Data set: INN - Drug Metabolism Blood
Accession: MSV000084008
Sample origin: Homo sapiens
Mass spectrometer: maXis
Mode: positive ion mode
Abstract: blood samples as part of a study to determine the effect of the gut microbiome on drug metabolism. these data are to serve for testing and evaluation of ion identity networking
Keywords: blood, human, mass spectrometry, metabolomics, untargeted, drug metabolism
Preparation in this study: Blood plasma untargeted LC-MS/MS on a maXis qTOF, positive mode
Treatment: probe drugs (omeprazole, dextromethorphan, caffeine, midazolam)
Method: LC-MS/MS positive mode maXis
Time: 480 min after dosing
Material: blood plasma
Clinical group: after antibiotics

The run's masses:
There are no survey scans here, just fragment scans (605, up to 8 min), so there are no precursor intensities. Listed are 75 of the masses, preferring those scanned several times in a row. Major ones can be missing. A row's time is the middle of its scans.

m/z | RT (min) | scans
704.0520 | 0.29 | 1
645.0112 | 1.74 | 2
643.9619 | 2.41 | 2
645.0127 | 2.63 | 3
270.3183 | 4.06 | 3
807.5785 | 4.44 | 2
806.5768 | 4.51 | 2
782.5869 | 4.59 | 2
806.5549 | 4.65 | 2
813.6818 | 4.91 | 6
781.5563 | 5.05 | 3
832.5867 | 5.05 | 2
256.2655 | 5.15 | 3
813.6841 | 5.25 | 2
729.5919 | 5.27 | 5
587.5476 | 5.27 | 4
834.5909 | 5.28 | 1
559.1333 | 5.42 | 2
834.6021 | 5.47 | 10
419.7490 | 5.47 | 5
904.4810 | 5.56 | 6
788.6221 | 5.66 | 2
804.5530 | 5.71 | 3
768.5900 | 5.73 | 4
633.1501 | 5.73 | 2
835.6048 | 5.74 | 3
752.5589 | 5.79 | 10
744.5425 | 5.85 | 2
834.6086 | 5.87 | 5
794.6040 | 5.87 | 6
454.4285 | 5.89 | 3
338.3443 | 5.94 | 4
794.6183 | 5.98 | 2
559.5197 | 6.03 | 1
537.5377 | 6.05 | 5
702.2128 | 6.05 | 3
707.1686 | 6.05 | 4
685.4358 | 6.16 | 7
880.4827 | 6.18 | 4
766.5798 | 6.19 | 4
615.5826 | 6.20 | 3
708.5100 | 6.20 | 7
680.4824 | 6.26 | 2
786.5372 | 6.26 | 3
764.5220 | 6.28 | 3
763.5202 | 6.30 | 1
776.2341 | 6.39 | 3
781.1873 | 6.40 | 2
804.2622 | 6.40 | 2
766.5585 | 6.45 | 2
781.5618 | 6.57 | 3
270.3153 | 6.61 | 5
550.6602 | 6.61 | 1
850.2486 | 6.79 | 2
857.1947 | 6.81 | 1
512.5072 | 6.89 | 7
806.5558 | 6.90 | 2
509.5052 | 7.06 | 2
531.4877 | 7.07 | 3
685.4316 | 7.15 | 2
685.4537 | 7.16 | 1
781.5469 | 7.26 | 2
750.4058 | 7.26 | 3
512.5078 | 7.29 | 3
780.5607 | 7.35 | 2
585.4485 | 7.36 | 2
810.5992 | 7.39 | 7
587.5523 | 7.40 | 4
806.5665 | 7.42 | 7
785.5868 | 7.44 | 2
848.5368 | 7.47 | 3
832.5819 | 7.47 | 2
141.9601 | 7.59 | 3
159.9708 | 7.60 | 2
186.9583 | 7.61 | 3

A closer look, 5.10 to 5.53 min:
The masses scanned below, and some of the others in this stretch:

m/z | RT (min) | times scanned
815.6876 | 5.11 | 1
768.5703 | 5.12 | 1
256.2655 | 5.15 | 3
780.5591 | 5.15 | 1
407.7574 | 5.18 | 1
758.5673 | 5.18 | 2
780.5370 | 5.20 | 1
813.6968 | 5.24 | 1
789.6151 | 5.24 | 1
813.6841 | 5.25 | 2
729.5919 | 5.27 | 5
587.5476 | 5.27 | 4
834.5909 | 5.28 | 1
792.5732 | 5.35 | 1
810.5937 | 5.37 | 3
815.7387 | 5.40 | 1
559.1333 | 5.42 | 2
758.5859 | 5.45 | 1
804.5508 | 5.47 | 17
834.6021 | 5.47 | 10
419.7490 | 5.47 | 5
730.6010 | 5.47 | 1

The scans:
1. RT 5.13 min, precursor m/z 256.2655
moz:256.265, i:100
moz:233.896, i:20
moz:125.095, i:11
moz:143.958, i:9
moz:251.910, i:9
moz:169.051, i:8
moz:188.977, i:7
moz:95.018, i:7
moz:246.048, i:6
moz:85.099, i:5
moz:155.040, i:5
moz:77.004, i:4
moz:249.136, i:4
Tentative composition C16H34NO+. A better scan would help confirm this.

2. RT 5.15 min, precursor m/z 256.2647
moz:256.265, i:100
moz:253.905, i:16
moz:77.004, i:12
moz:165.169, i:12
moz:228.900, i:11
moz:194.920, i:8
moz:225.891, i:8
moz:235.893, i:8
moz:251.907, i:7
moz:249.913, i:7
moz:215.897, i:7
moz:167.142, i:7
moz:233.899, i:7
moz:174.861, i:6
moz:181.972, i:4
Tentative composition C16H34NO+. A better scan would help confirm this.

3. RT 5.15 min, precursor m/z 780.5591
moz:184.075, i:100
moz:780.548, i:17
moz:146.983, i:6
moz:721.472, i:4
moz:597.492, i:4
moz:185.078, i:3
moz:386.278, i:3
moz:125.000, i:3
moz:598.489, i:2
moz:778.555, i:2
Tentative composition C42H80NNaO8P+. Another ion of the same compound would help confirm this.
Peaks:
- 721.472 C39H71NaO8P+
- 780.548 precursor

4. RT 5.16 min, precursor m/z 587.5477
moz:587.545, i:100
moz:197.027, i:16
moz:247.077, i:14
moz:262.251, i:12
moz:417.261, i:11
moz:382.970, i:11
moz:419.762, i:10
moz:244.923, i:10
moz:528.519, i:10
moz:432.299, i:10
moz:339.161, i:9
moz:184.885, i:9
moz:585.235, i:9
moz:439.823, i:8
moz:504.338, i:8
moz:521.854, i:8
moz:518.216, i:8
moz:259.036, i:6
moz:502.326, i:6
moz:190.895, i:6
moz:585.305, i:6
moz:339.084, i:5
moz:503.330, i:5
Tentative composition C36H72N2NaO2+. Another ion of the same compound would help confirm this.

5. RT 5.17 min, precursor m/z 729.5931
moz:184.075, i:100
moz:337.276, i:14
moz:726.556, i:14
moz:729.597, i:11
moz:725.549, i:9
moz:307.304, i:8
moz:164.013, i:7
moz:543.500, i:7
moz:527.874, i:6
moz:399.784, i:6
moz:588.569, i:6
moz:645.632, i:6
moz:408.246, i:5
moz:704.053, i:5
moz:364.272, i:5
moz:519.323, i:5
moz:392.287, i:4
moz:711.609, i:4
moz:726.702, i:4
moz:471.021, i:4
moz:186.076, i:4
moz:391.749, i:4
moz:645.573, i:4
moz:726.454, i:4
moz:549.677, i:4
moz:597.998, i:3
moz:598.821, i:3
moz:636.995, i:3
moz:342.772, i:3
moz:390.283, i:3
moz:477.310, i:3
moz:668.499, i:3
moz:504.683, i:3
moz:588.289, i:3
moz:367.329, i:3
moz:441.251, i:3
Tentative composition C41H82N2O6P+. Likely class: Sphingolipids.
Peaks:
- 408.246 C19H39NO6P+
- 588.569 C39H74NO2+
- 729.597 precursor

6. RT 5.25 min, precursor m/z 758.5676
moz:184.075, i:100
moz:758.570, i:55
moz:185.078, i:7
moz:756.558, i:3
A weak lead: PC 34:2, C42H80NO8P, [M+H]+.

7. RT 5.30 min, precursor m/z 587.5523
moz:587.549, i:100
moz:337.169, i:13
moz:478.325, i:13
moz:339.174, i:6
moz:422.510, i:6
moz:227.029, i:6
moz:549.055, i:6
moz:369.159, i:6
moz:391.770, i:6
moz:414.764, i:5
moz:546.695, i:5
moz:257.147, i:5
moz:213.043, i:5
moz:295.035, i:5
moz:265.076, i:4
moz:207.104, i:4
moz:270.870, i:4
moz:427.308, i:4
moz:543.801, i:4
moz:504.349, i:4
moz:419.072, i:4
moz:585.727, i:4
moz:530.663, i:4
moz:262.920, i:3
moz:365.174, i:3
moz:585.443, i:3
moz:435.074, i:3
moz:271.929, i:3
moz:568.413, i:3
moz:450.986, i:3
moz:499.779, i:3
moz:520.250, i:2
The ion is C36H72N2NaO2+. Another ion of the same compound would help confirm this.

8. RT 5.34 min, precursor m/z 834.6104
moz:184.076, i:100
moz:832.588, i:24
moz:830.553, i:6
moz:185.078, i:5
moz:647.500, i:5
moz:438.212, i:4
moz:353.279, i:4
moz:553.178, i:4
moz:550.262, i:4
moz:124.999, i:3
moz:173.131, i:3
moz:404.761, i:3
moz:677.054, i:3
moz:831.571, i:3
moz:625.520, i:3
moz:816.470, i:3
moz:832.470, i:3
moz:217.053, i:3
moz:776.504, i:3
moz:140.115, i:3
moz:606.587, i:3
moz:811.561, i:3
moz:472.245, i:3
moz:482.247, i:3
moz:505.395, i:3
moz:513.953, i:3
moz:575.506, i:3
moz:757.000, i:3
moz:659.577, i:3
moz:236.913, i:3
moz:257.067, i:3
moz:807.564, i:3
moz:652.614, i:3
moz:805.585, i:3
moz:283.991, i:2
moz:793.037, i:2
A weak lead: PC 40:6, C48H84NO8P, [M+H]+. A better scan would help confirm this.
Peaks:
- 184.076 C12H10NO+
- 647.500 C36H72O7P+

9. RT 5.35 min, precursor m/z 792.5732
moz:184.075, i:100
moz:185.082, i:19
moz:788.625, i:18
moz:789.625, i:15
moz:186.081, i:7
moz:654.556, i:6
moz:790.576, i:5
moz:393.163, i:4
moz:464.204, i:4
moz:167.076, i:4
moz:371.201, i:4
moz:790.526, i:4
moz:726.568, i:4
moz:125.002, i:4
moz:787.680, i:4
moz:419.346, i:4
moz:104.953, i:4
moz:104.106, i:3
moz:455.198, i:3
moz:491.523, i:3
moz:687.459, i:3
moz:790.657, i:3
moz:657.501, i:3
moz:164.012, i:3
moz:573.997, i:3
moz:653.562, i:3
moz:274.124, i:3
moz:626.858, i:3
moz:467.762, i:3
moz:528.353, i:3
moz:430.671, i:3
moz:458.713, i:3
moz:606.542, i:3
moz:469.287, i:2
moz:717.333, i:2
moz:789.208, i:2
Likely formula C42H82NO10P ([M+H]+, ion C42H83NO10P+).
Peaks:
- 654.556 C39H77NO4P+

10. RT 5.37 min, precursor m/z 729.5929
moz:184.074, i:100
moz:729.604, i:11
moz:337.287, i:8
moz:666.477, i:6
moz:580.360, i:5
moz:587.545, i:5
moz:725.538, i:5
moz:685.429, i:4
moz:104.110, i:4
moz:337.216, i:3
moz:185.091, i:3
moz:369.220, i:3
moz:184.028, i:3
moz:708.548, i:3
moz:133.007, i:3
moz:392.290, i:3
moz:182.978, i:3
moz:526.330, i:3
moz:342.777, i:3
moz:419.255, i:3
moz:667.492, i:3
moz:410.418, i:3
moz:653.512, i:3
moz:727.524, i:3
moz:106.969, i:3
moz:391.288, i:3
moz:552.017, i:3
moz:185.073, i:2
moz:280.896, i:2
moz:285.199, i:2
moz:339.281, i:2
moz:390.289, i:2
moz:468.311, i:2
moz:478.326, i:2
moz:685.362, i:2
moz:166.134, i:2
Level 3: SM 36:2;O2 | C41H81N2O6P | [M+H]+. Sum composition; the individual chains are not resolved.

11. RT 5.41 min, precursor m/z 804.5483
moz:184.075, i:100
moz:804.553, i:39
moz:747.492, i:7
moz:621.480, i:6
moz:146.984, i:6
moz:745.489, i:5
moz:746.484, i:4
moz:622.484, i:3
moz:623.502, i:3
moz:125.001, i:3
Lipid PC 38:7 (C46H78NO8P, [M+H]+); chains and positions are not fixed.
Peaks:
- 146.984 C4H4O4P+
- 745.489 C43H70O8P+
- 747.492 C43H72O8P+
- 804.553 precursor

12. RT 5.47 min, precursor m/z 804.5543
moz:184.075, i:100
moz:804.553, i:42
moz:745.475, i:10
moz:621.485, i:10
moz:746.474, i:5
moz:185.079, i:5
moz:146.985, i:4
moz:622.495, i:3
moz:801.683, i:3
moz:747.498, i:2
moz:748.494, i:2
Lipid PC 38:7 (C46H78NO8P, [M+H]+); chains and positions are not fixed.
Peaks:
- 745.475 C43H70O8P+
- 746.474 C42H69NO8P+
- 804.553 precursor

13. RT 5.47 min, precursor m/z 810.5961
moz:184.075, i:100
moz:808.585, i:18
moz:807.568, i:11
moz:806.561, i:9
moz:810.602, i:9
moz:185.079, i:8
Likely formula C46H84NO8P ([M+H]+, ion C46H85NO8P+). A better scan would help confirm this.

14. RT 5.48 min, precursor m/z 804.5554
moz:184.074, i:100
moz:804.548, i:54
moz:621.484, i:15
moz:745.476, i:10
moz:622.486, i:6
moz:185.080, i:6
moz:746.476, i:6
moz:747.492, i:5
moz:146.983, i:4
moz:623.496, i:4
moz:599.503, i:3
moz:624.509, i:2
Lipid PC 38:7 (C46H78NO8P, [M+H]+); chains and positions are not fixed.
Peaks:
- 146.983 C4H4O4P+
- 745.476 C43H70O8P+
- 746.476 C42H69NO8P+
- 747.492 C43H72O8P+
- 804.548 precursor

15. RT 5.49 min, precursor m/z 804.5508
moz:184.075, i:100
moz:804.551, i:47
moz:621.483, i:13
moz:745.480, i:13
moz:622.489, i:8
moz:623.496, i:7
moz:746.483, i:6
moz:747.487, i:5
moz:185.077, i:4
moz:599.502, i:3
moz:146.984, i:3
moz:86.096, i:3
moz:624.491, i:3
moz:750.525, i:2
The ion is C44H80NNaO8P+. Likely class: Glycerophospholipids.
Peaks:
- 745.480 C41H71NaO8P+
- 747.487 C41H73NaO8P+
- 804.551 precursor

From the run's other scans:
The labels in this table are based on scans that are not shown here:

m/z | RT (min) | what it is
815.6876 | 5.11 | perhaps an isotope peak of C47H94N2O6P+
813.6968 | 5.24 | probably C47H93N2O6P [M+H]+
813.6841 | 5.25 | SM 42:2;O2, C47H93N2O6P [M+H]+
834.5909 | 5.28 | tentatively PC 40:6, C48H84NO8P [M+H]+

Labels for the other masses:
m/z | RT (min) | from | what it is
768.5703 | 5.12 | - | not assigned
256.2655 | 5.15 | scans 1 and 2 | tentatively C16H34NO+
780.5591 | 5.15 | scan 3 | tentatively C42H80NNaO8P+
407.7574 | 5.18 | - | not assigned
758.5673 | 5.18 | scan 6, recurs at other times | tentatively PC 34:2, C42H80NO8P [M+H]+ (perhaps background, or a peak's tail)
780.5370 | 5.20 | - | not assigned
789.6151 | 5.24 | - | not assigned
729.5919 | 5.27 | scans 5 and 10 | SM 36:2;O2, C41H81N2O6P [M+H]+
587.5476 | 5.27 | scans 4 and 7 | tentatively C36H72N2NaO2+
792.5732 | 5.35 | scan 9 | probably C42H82NO10P [M+H]+
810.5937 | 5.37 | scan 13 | probably C46H84NO8P [M+H]+
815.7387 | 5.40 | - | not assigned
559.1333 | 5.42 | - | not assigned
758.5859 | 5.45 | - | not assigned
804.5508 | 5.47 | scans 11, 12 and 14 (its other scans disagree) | PC 38:7, C46H78NO8P [M+H]+
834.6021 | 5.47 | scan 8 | tentatively PC 40:6, C48H84NO8P [M+H]+
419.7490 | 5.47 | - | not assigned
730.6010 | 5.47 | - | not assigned